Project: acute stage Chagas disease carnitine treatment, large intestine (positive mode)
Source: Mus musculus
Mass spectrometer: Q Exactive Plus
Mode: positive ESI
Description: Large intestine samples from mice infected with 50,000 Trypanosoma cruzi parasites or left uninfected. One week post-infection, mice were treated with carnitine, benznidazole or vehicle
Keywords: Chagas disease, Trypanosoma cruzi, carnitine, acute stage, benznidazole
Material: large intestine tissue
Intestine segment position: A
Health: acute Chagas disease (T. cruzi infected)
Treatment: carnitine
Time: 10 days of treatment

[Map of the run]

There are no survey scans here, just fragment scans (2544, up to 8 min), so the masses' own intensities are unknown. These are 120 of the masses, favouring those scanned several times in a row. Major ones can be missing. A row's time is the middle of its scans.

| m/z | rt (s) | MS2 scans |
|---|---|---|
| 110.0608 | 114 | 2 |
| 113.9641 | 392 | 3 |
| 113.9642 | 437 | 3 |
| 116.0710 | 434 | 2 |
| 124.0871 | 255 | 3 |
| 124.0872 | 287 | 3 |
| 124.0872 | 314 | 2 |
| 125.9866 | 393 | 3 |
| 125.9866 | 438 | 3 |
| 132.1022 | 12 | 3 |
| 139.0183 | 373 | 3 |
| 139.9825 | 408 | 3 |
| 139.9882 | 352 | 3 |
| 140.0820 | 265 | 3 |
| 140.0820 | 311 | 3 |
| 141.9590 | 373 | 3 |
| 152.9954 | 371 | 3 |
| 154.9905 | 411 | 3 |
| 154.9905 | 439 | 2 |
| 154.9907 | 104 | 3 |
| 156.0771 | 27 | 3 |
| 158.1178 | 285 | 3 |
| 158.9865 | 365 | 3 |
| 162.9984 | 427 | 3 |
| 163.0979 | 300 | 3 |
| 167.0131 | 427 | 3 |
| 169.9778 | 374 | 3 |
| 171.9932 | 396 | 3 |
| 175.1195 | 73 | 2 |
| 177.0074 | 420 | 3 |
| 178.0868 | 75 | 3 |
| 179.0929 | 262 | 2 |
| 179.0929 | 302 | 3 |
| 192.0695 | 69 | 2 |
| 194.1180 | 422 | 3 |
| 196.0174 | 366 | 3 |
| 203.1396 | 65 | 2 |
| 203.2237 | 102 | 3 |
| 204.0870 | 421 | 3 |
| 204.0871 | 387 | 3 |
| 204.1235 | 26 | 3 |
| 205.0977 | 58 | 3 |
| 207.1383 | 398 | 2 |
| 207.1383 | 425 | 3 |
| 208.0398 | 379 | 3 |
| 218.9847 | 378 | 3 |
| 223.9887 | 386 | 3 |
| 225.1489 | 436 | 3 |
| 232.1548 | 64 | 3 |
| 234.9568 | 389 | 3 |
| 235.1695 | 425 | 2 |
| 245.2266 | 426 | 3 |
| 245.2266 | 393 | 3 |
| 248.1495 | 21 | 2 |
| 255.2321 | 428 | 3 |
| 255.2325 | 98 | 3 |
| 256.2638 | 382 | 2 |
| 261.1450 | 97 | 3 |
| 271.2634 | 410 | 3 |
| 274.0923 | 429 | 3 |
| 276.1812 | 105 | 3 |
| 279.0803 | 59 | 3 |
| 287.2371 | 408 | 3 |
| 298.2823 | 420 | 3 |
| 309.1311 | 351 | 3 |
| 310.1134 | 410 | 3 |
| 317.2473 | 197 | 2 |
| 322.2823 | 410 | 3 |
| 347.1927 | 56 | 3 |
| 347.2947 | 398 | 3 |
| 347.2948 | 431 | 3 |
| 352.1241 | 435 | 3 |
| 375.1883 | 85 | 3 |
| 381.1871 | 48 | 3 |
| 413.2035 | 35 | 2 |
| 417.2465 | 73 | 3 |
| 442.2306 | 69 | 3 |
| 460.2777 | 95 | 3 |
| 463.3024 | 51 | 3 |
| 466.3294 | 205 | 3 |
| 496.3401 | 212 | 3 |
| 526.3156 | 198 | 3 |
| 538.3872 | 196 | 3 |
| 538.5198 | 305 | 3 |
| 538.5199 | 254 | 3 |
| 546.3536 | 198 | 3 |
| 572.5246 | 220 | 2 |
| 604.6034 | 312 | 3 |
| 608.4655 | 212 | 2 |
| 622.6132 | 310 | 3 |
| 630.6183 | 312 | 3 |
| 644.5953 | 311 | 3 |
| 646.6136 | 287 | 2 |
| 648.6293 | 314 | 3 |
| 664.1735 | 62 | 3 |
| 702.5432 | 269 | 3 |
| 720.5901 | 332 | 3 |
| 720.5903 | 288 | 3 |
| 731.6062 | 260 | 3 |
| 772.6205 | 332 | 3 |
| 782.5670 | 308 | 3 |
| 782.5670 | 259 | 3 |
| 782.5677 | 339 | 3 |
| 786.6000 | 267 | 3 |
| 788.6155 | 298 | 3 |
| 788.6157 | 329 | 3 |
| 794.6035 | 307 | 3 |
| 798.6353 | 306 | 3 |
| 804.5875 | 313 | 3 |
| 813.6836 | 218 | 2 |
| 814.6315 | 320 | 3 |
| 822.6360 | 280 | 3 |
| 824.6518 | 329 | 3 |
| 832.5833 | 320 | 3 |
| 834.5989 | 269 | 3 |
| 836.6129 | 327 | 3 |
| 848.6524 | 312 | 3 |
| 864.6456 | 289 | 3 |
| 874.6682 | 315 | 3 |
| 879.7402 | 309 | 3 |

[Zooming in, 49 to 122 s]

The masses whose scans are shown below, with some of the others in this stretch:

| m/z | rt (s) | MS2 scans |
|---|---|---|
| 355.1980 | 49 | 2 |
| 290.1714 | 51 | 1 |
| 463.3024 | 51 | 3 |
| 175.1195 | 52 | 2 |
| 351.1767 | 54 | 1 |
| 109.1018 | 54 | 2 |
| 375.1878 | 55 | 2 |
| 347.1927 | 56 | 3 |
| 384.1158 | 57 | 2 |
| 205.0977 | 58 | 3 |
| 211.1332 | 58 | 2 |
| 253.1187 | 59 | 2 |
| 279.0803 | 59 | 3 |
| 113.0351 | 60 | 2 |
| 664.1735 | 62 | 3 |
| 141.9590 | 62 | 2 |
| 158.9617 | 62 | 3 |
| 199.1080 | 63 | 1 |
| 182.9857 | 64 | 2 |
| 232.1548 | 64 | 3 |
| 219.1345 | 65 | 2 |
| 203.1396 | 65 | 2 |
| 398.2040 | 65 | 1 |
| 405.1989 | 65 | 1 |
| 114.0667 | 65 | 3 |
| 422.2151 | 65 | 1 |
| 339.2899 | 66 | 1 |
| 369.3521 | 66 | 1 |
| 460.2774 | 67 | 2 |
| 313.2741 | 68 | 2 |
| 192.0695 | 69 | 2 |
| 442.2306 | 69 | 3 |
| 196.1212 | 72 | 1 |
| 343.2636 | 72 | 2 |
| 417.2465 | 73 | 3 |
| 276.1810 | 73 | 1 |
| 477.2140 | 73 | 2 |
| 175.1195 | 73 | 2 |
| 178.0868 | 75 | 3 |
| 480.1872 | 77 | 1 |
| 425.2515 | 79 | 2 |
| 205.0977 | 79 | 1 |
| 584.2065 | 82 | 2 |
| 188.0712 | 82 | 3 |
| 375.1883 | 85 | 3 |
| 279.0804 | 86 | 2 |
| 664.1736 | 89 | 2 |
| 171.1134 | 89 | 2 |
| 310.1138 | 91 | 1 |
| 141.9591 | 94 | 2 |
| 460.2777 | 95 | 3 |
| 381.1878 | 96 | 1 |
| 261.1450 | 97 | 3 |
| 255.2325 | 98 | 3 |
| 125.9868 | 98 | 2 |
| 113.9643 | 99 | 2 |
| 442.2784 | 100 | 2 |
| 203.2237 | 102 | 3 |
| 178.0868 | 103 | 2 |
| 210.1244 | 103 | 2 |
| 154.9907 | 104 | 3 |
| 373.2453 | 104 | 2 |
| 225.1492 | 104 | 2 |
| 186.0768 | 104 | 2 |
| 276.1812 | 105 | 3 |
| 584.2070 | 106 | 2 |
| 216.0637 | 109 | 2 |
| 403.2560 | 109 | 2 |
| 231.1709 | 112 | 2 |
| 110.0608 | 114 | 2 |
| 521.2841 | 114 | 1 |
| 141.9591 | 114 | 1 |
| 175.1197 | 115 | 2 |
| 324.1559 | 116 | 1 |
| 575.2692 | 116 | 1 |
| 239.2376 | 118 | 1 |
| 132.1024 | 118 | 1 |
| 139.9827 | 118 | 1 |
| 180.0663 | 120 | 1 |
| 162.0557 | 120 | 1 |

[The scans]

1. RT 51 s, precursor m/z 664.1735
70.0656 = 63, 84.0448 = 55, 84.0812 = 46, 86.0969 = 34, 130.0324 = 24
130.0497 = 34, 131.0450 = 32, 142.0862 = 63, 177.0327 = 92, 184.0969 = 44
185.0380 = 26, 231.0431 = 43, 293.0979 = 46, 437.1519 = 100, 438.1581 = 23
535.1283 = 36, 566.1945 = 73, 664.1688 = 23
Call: By mass alone: 130.0497 C5H8NO3+, 86.0969 C5H12N+, 84.0812 C5H10N+, 84.0448 C4H6NO+, 70.0656 C4H8N+.

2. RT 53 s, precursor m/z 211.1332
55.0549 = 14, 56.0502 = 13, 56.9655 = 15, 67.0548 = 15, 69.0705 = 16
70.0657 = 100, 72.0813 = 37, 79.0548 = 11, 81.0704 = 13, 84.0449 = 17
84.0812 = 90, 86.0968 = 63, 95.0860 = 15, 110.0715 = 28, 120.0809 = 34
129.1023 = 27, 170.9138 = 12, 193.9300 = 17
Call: By mass alone: 95.0860 C7H11+, 86.0968 C5H12N+, 81.0704 C6H9+, 79.0548 C6H7+, 72.0813 C4H10N+, 69.0705 C5H9+, 67.0548 C5H7+, 55.0549 C4H7+.

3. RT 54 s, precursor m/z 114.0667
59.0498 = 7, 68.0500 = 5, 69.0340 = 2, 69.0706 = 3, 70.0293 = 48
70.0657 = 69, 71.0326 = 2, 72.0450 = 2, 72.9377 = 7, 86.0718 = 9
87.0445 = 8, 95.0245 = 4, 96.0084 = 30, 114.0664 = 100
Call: Ion formula probably C4H8N3O+.

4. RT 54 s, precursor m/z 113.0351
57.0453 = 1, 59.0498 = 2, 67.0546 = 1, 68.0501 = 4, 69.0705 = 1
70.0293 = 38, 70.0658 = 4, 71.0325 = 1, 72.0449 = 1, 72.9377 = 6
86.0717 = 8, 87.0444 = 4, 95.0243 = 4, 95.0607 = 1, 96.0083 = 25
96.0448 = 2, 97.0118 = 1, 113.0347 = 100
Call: Likely Uracil, O=c1cc[nH]c(=O)[nH]1 (C4H4N2O2, [M+H]+). Estimated probability 0.75.
Annotated peaks:
  70.0293: C3H4NO+ (loss of HNCO)
  95.0243: C4H3N2O+ (loss of H2O)
  96.0083: C4H2NO2+ (loss of NH3)
  113.0347: C4H5N2O2+ precursor
Candidates for C4H4N2O2 [M+H]+, with the chance of each:
  Uracil, O=c1cc[nH]c(=O)[nH]1 (75%)
  other (25%)

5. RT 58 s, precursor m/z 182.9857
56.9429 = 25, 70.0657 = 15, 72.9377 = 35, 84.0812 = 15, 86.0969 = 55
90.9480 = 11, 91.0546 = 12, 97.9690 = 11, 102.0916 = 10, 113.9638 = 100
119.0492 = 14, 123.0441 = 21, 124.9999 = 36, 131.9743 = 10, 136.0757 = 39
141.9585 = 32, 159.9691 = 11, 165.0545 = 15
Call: Probably not a sample metabolite as such: iron adduct ion, FeC5H7N2O2+. Estimated probability 0.93.

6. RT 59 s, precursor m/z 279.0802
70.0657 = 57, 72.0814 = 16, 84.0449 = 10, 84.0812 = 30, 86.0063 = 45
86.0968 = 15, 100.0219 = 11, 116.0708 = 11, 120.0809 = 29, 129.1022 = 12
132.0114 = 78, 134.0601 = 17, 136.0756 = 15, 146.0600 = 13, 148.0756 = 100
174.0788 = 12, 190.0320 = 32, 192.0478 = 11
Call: [M+H]+ of C13H14N2O3S; best candidate, uncertain: O=C(O)C1CSC(Cc2c[nH]c3ccc(O)cc23)N1. Estimated probability 0.69. Likely class: Carboxylic acids and derivatives.
Annotated peaks:
  70.0657: C4H8N+
  72.0814: C4H10N+
  84.0449: C4H6NO+ (loss of C9H9NO2S)
  84.0812: C5H10N+ (loss of C8H5NO3S)
  86.0063: C3H4NS+ (loss of C10H11NO3)
  100.0219: C4H6NS+ (loss of C9H9NO3)
  116.0708: C5H10NO2+ (loss of C8H5NOS)
  120.0809: C8H10N+ (loss of C5H5NO3S)
  132.0114: C4H6NO2S+ (loss of C9H9NO)
  134.0601: C8H8NO+ (loss of C5H7NO2S)
  136.0756: C8H10NO+ (loss of C5H5NO2S)
  146.0600: C9H8NO+ (loss of C4H7NO2S)
  148.0756: C9H10NO+ (loss of C4H5NO2S)
  174.0788: C10H10N2O+•
  190.0320: C10H8NOS+ (loss of C3H7NO2)
  192.0478: C10H10NOS+ (loss of C3H5NO2)
Candidates for C13H14N2O3S [M+H]+, with the chance of each:
  O=C(O)C1CSC(Cc2c[nH]c3ccc(O)cc23)N1 (69%)
  other (31%)

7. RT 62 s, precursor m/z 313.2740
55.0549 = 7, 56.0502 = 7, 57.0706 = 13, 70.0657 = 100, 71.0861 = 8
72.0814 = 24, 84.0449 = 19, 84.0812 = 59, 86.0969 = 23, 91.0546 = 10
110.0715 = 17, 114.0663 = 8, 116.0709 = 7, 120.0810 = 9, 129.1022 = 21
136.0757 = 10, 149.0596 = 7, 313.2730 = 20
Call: By mass alone: 91.0546 C7H7+, 86.0969 C5H12N+, 84.0812 C5H10N+, 84.0449 C4H6NO+, 72.0814 C4H10N+, 71.0861 C5H11+, 70.0657 C4H8N+, 57.0706 C4H9+, 56.0502 C3H6N+, 55.0549 C4H7+.

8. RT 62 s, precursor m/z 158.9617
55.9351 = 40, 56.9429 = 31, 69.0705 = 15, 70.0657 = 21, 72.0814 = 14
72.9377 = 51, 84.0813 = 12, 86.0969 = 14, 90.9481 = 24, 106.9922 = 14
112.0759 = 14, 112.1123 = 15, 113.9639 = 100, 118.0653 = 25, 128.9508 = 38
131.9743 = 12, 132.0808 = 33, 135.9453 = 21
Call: Likely salt cluster ion. Estimated probability 0.80.

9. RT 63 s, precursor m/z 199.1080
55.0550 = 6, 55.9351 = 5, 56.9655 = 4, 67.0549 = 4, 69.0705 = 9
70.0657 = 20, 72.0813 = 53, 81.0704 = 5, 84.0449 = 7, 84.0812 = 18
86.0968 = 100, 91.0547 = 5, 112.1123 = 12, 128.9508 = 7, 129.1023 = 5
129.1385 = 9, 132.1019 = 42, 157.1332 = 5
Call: Ion formula C9H15N2O3+; adduct and structure open. Estimated probability 0.98.
Annotated peaks:
  55.0550: C4H7+ (loss of C5H8N2O3)
  67.0549: C5H7+ (loss of C4H8N2O3)
  69.0705: C5H9+ (loss of C4H6N2O3)
  70.0657: C4H8N+ (loss of C5H7NO3)
  72.0813: C4H10N+ (loss of C5H5NO3)
  81.0704: C6H9+ (loss of C3H6N2O3)
  84.0449: C4H6NO+ (loss of C5H9NO2)
  84.0812: C5H10N+ (loss of C4H5NO3)
  86.0968: C5H12N+ (loss of C4H3NO3)
  91.0547: C7H7+ (loss of C2H8N2O3)
  112.1123: C7H14N+ (loss of C2HNO3)
  129.1023: C6H13N2O+ (loss of C3H2O2)
  132.1019: C6H14NO2+ (loss of C3HNO)

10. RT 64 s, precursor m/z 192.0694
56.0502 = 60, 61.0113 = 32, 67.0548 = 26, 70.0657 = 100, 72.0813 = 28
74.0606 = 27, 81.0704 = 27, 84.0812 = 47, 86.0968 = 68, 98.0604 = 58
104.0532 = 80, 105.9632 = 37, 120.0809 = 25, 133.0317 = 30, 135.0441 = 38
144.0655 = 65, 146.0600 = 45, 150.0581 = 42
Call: Likely N-acetyl-dl-methionine, CSCCC(NC(C)=O)C(=O)O (C7H13NO3S, [M+H]+). A better scan would help confirm this. Estimated probability 0.89.
Annotated peaks:
  56.0502: C3H6N+ (loss of C4H8O3S)
  61.0113: C2H5S+ (loss of C5H9NO3)
  67.0548: C5H7+ (loss of C2H7NO3S)
  70.0657: C4H8N+ (loss of C3H6O3S)
  72.0813: C4H10N+ (loss of C3H4O3S)
  74.0606: C3H8NO+ (loss of C4H6O2S)
  81.0704: C6H9+ (loss of CH5NO3S)
  84.0812: C5H10N+ (loss of C2H4O3S)
  86.0968: C5H12N+ (loss of C2H2O3S)
  98.0604: C5H8NO+ (loss of C2H6O2S)
  104.0532: C4H10NS+ (loss of C3H4O3)
  133.0317: C5H9O2S+ from *C(CCSC)C(=O)O
  144.0655: C6H10NO3+ (loss of CH4S)
  150.0581: C5H12NO2S+ (loss of C2H2O)
Candidates for C7H13NO3S [M+H]+, with the chance of each:
  N-acetyl-dl-methionine, CSCCC(NC(C)=O)C(=O)O (89%)
  other (11%)

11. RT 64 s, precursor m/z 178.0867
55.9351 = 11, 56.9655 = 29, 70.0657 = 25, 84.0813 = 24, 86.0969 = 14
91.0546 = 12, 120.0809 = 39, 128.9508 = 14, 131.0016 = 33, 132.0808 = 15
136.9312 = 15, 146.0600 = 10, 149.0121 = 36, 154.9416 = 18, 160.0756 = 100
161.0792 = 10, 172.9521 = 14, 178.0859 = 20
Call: Likely 5-Hydroxytryptophol, OCCc1c[nH]c2ccc(O)cc12 (C10H11NO2, [M+H]+).

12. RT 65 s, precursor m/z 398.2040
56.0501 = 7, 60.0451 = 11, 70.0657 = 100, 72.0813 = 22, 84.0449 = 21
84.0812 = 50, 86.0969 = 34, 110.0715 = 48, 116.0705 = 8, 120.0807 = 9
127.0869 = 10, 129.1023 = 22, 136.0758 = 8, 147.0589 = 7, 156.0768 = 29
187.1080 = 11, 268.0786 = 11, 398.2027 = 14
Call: Ion formula probably C17H28N5O6+. Estimated probability 0.66.
Annotated peaks:
  56.0501: C3H6N+
  60.0451: C2H6NO+
  70.0657: C4H8N+
  72.0813: C4H10N+
  84.0449: C4H6NO+
  84.0812: C5H10N+
  86.0969: C5H12N+
  110.0715: C5H8N3+
  116.0705: C5H10NO2+
  120.0807: C8H10N+
  127.0869: C6H11N2O+
  129.1023: C6H13N2O+
  136.0758: C8H10NO+
  156.0768: C6H10N3O2+
  187.1080: C8H15N2O3+
  398.2027: C17H28N5O6+ precursor

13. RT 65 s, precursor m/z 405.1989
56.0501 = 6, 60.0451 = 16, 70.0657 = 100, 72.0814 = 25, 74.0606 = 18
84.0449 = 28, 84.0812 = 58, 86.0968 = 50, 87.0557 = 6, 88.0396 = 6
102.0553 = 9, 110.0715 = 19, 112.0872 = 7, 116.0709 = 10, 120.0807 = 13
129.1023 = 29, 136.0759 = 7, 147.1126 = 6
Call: Likely formula C16H28N4O8 ([M+H]+, ion C16H29N4O8+). A better scan would help confirm this. Estimated probability 0.78.
Annotated peaks:
  56.0501: C3H6N+
  60.0451: C2H6NO+
  70.0657: C4H8N+
  72.0814: C4H10N+
  74.0606: C3H8NO+
  84.0449: C4H6NO+
  84.0812: C5H10N+
  86.0968: C5H12N+
  87.0557: C3H7N2O+
  88.0396: C3H6NO2+
  102.0553: C4H8NO2+
  110.0715: C5H8N3+
  112.0872: C5H10N3+
  116.0709: C5H10NO2+
  120.0807: C8H10N+
  129.1023: C6H13N2O+
  136.0759: C8H10NO+
  147.1126: C6H15N2O2+

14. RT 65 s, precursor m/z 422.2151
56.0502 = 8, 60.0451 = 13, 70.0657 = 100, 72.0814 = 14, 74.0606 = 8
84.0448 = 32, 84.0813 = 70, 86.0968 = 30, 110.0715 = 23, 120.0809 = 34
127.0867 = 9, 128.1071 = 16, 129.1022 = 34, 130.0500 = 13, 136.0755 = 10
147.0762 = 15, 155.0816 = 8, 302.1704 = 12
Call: Ion formula probably C17H32N3O9+. A better scan would help confirm this. Estimated probability 0.68.
Annotated peaks:
  56.0502: C3H6N+
  60.0451: C2H6NO+
  70.0657: C4H8N+
  72.0814: C4H10N+
  74.0606: C3H8NO+
  84.0448: C4H6NO+
  84.0813: C5H10N+
  86.0968: C5H12N+
  110.0715: C5H8N3+
  120.0809: C8H10N+
  127.0867: C6H11N2O+
  128.1071: C7H14NO+
  129.1022: C6H13N2O+
  130.0500: C5H8NO3+
  136.0755: C8H10NO+
  147.0762: C5H11N2O3+
  155.0816: C7H11N2O2+
  302.1704: C13H24N3O5+ (loss of C4H8O4)

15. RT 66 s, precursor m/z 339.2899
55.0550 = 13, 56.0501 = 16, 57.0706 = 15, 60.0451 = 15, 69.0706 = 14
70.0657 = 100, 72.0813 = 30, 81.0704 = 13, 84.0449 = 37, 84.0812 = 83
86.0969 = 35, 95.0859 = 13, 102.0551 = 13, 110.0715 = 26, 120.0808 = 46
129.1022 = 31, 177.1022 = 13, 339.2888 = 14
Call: By mass alone: 120.0808 C8H10N+, 102.0551 C4H8NO2+, 95.0859 C7H11+, 86.0969 C5H12N+, 84.0812 C5H10N+, 84.0449 C4H6NO+, 81.0704 C6H9+, 72.0813 C4H10N+, 70.0657 C4H8N+, 69.0706 C5H9+, 60.0451 C2H6NO+, 57.0706 C4H9+, 56.0501 C3H6N+, 55.0550 C4H7+.

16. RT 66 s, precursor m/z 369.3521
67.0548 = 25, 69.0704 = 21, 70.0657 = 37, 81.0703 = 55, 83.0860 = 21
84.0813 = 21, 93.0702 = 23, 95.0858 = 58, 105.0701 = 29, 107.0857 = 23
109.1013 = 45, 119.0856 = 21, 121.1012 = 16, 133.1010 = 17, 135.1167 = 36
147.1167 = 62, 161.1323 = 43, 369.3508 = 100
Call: By mass alone: 161.1323 C12H17+, 147.1167 C11H15+, 135.1167 C10H15+, 133.1010 C10H13+, 121.1012 C9H13+, 119.0856 C9H11+, 109.1013 C8H13+, 107.0857 C8H11+, 105.0701 C8H9+, 95.0858 C7H11+, 93.0702 C7H9+, 84.0813 C5H10N+, 83.0860 C6H11+, 81.0703 C6H9+, 70.0657 C4H8N+, 69.0704 C5H9+, 67.0548 C5H7+.

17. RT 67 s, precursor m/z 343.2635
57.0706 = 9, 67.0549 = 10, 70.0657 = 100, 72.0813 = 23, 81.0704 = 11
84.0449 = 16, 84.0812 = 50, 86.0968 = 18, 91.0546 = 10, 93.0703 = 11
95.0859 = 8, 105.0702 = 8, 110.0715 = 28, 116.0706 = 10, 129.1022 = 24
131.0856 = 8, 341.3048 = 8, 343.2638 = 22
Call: By mass alone: 131.0856 C10H11+, 116.0706 C5H10NO2+, 105.0702 C8H9+, 95.0859 C7H11+, 93.0703 C7H9+, 91.0546 C7H7+, 86.0968 C5H12N+, 84.0812 C5H10N+, 84.0449 C4H6NO+, 81.0704 C6H9+, 72.0813 C4H10N+, 70.0657 C4H8N+, 67.0549 C5H7+, 57.0706 C4H9+.

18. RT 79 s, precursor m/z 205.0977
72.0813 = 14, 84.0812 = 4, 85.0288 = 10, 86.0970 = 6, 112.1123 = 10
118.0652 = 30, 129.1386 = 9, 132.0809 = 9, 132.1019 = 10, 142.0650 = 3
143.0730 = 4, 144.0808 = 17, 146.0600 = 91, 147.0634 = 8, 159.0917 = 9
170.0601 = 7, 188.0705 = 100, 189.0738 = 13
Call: Tentative: Tryptophan (C11H12N2O2, [M+H]+), NC(Cc1c[nH]c2ccccc12)C(=O)O, or a close isomer. The isomer O=C(O)CNCc1c[nH]c2ccccc12 fits about as well.
Annotated peaks:
  118.0652: C8H8N+ (loss of C3H5NO2)
  132.0809: C9H10N+ (loss of C2H3NO2)
  142.0650: C10H8N+ (loss of CH5NO2)
  144.0808: C10H10N+ (loss of CH3NO2)
  146.0600: C9H8NO+ (loss of C2H5NO)
  159.0917: C10H11N2+ (loss of CH2O2)
  170.0601: C11H8NO+ (loss of H2O + NH3)
  188.0705: C11H10NO2+ (loss of NH3)

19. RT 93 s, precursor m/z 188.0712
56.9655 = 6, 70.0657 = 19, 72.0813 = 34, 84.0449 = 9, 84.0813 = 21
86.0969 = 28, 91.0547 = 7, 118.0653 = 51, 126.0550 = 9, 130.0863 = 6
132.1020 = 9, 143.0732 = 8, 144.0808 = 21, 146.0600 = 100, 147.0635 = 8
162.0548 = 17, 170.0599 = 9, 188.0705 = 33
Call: This mass peaks at the same time as that of scan 18, and the two masses fit one molecule, C11H12N2O2, as [M+H]+ there and [M+H-NH3]+ here. The ion is then C11H10NO2+.
Annotated peaks:
  84.0449: C4H6NO+ (loss of C7H4O)
  91.0547: C7H7+ (loss of C4H3NO2)
  118.0653: C8H8N+ (loss of C3H2O2)
  144.0808: C10H10N+ (loss of CO2)
  146.0600: C9H8NO+ (loss of C2H2O)
  162.0548: C9H8NO2+ (loss of C2H2)
  170.0599: C11H8NO+ (loss of H2O)
  188.0705: C11H10NO2+ precursor

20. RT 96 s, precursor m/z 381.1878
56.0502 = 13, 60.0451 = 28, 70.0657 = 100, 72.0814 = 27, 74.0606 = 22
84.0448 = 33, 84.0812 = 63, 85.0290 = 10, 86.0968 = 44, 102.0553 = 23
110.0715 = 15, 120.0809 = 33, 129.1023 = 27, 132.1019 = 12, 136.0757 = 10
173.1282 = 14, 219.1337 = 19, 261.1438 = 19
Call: Candidate ion formulas, none certain: C15H29N2O9+ 0.16. Neutral losses: C6H10O5 to 219.1337. By mass alone: 120.0809 C8H10N+, 102.0553 C4H8NO2+, 86.0968 C5H12N+, 85.0290 C4H5O2+, 84.0812 C5H10N+, 84.0448 C4H6NO+, 74.0606 C3H8NO+, 72.0814 C4H10N+, 70.0657 C4H8N+, 60.0451 C2H6NO+, 56.0502 C3H6N+.

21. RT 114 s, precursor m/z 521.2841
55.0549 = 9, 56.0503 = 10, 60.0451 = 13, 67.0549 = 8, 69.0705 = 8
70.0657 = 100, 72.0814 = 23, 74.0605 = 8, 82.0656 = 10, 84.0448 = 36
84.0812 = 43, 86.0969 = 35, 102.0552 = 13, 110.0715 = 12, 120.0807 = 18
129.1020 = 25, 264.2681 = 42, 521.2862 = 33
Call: Ion formula probably C22H41N4O10+. This ion alone may not settle the call. Estimated probability 0.55.
Annotated peaks:
  55.0549: C4H7+
  56.0503: C3H6N+
  60.0451: C2H6NO+
  67.0549: C5H7+
  69.0705: C5H9+
  70.0657: C4H8N+
  72.0814: C4H10N+
  74.0605: C3H8NO+
  82.0656: C5H8N+
  84.0448: C4H6NO+
  84.0812: C5H10N+
  86.0969: C5H12N+
  102.0552: C4H8NO2+
  110.0715: C5H8N3+
  120.0807: C8H10N+
  129.1020: C6H13N2O+
  264.2681: C18H34N+
  521.2862: C22H41N4O10+ precursor

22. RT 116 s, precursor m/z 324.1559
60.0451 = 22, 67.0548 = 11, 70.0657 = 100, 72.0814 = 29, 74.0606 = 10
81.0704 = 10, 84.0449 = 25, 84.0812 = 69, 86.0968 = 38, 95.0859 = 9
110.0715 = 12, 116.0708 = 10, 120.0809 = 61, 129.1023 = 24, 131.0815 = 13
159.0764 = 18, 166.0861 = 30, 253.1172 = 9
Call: Likely formula C15H21N3O5 ([M+H]+, ion C15H22N3O5+). Estimated probability 1.00. Likely class: Polypeptides.
Annotated peaks:
  60.0451: C2H6NO+
  67.0548: C5H7+
  70.0657: C4H8N+
  72.0814: C4H10N+
  74.0606: C3H8NO+
  81.0704: C6H9+
  84.0449: C4H6NO+
  84.0812: C5H10N+
  86.0968: C5H12N+
  95.0859: C7H11+
  110.0715: C5H8N3+
  116.0708: C5H10NO2+
  120.0809: C8H10N+
  129.1023: C6H13N2O+ (loss of C9H9NO4)
  131.0815: C5H11N2O2+ (loss of C10H11NO3)
  159.0764: C6H11N2O3+ (loss of C9H11NO2)
  166.0861: C9H12NO2+ (loss of C6H10N2O3)
Candidates for C15H21N3O5 [M+H]+, with the chance of each:
  Ala-Ser-Phe, CC(N)C(=O)NC(CO)C(=O)NC(Cc1ccccc1)C(=O)O (29%)
  Ser-Ala-Phe, CC(NC(=O)C(N)CO)C(=O)NC(Cc1ccccc1)C(=O)O (8%)
  other (63%)

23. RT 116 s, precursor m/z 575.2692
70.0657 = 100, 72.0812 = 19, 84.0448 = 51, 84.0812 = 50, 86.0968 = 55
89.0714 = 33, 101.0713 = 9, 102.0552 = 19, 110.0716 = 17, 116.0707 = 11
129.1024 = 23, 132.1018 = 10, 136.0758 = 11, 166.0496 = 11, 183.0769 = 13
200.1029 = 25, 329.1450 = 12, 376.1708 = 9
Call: Ion formula probably C23H39N6O11+. A better scan would help confirm this. Estimated probability 0.69.
Annotated peaks:
  70.0657: C4H8N+
  72.0812: C4H10N+
  84.0448: C4H6NO+
  84.0812: C5H10N+
  86.0968: C5H12N+
  89.0714: C3H9N2O+
  101.0713: C4H9N2O+
  102.0552: C4H8NO2+
  110.0716: C5H8N3+
  116.0707: C5H10NO2+
  129.1024: C6H13N2O+
  132.1018: C6H14NO2+
  136.0758: C8H10NO+
  166.0496: C8H8NO3+
  183.0769: C8H11N2O3+
  200.1029: C8H14N3O3+

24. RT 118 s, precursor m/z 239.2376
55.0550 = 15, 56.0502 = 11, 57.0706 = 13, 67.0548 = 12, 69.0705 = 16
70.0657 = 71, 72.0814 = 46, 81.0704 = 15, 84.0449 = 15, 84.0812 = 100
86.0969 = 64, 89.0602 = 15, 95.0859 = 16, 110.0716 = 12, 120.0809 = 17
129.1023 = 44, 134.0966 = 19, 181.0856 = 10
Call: By mass alone: 95.0859 C7H11+, 81.0704 C6H9+, 69.0705 C5H9+, 67.0548 C5H7+, 57.0706 C4H9+, 55.0550 C4H7+.

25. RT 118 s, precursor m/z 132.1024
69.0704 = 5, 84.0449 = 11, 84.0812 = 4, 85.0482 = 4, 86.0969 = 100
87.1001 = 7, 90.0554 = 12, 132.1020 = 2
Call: Tentatively Leucine, CC(C)CC(N)C(=O)O or a related isomer (C6H13NO2, [M+H]+). Estimated probability 0.65. Likely class: Carboxylic acids and derivatives.
Annotated peaks:
  69.0704: C5H9+ (loss of CH5NO2)
  84.0449: C4H6NO+
  86.0969: C5H12N+ (loss of CH2O2)
  90.0554: C3H8NO2+ (loss of C3H6)
  132.1020: C6H14NO2+ precursor

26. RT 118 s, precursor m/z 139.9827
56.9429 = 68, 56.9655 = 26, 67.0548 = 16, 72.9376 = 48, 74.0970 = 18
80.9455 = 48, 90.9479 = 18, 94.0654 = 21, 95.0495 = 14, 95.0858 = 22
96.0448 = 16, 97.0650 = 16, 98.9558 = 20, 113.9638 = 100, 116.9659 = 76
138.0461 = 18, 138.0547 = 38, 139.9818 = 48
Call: Likely inorganic or metal-containing ion. A better scan would help confirm this. Estimated probability 0.78.

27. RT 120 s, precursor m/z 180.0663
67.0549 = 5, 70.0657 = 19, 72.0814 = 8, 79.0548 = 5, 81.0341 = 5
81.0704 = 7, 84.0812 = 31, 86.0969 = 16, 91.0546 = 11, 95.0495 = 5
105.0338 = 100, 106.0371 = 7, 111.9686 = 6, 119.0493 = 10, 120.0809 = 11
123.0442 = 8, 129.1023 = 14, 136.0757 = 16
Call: Likely formula C9H9NO3 ([M+H]+, ion C9H10NO3+). Estimated probability 0.90.
Annotated peaks:
  67.0549: C5H7+ (loss of C4H3NO3)
  79.0548: C6H7+ (loss of C3H3NO3)
  81.0341: C5H5O+ (loss of C4H5NO2)
  81.0704: C6H9+ (loss of C3HNO3)
  91.0546: C7H7+ (loss of C2H3NO3)
  95.0495: C6H7O+ (loss of C3H3NO2)
  105.0338: C7H5O+ (loss of C2H5NO2)
  119.0493: C8H7O+ (loss of CH3NO2)
  123.0442: C7H7O2+ (loss of C2H3NO)
  136.0757: C8H10NO+ (loss of CO2)
Candidates for C9H9NO3 [M+H]+, with the chance of each:
  Hippuric acid, O=C(O)CNC(=O)c1ccccc1 (48%)
  other (52%)

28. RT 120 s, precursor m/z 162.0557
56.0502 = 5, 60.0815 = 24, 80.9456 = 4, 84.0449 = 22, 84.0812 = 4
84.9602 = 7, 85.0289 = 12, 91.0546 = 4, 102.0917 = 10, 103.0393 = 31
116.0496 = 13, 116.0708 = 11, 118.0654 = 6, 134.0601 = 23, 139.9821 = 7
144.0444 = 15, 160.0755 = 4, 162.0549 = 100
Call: Ion formula probably C9H8NO2+.

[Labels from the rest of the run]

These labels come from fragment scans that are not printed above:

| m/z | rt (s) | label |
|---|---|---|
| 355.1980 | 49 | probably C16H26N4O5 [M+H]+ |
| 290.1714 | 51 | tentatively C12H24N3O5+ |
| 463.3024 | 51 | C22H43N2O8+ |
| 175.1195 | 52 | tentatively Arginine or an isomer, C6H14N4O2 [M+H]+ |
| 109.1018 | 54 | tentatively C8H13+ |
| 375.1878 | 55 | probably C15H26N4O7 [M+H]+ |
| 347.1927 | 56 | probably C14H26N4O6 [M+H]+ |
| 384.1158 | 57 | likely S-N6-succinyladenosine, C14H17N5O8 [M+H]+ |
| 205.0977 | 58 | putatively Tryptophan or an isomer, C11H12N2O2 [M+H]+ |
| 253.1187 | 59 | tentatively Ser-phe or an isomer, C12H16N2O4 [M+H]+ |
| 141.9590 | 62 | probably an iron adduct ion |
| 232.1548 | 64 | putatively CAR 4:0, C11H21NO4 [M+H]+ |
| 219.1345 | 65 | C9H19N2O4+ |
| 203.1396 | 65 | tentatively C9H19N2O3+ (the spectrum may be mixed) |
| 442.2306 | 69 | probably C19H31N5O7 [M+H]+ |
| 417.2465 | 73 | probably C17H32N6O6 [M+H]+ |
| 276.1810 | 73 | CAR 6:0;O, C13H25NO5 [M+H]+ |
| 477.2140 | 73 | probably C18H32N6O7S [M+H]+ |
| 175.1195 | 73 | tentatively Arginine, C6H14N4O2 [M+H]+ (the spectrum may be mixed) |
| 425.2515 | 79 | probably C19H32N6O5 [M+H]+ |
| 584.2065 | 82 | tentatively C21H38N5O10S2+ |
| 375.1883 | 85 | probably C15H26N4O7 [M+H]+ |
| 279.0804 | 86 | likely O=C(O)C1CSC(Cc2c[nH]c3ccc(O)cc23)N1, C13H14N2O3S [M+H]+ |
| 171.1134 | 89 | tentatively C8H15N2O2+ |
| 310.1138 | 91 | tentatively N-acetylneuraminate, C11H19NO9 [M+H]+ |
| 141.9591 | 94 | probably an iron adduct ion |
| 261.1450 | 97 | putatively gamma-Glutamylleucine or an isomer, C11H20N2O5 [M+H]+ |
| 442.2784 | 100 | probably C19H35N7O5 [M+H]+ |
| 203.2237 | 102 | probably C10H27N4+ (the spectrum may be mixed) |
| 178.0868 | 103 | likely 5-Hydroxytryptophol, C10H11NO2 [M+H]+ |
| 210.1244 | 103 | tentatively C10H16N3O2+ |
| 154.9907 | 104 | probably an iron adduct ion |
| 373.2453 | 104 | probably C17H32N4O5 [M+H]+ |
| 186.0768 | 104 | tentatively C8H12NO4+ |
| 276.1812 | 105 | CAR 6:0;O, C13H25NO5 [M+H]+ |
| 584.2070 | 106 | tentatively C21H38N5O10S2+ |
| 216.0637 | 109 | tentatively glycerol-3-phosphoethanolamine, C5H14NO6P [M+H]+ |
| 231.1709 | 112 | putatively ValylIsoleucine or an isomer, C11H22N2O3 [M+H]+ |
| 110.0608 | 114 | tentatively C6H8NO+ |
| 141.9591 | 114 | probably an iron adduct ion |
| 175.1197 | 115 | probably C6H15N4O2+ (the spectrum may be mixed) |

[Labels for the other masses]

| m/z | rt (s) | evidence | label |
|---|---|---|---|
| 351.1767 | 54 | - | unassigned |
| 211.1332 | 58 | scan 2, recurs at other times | unassigned (perhaps background, or a peak's tail) |
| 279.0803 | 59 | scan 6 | tentatively O=C(O)C1CSC(Cc2c[nH]c3ccc(O)cc23)N1, C13H14N2O3S [M+H]+ |
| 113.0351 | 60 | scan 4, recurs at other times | likely Uracil, C4H4N2O2 [M+H]+ (perhaps background, or a peak's tail) |
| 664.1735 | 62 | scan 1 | unassigned |
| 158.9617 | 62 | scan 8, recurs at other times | probably a salt cluster ion (perhaps background, or a peak's tail) |
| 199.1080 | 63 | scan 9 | C9H15N2O3+ |
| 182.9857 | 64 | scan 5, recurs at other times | probably an iron adduct ion (perhaps background, or a peak's tail) |
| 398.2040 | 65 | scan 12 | tentatively C17H28N5O6+ |
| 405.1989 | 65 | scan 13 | probably C16H28N4O8 [M+H]+ |
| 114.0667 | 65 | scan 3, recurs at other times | tentatively C4H8N3O+ (perhaps background, or a peak's tail) |
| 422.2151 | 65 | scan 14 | tentatively C17H32N3O9+ |
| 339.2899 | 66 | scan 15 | unassigned |
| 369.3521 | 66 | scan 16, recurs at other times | unassigned (perhaps background, or a peak's tail) |
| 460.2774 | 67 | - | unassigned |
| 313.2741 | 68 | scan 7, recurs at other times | unassigned (perhaps background, or a peak's tail) |
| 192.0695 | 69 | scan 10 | likely N-acetyl-dl-methionine, C7H13NO3S [M+H]+ |
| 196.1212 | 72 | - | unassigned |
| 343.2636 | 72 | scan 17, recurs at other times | unassigned (perhaps background, or a peak's tail) |
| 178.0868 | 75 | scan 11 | likely 5-Hydroxytryptophol, C10H11NO2 [M+H]+ |
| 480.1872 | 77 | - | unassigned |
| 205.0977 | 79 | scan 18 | tentatively Tryptophan or an isomer, C11H12N2O2 [M+H]+ |
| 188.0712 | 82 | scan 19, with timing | probably [M+H-NH3]+ of the molecule that gives 205.0977 (tentatively Tryptophan or an isomer) |
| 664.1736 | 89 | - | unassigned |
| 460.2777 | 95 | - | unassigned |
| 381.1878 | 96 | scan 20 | unassigned |
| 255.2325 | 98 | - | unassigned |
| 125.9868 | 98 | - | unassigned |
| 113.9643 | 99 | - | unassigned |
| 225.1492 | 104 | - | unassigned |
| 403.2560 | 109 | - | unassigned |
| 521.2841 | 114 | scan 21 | tentatively C22H41N4O10+ |
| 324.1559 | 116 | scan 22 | probably C15H21N3O5 [M+H]+ |
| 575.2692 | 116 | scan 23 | tentatively C23H39N6O11+ |
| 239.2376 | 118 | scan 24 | unassigned |
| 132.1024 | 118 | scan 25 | tentatively Leucine or an isomer, C6H13NO2 [M+H]+ |
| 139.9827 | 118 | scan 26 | probably an inorganic or metal-containing ion |
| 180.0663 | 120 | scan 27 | probably C9H9NO3 [M+H]+ |
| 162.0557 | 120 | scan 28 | tentatively C9H8NO2+ |

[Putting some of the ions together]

- At 79 s, 2 masses probably come from one molecule, tentatively Tryptophan or an isomer (C11H12N2O2): 205.0977 [M+H]+ and 188.0712 [M+H-NH3]+.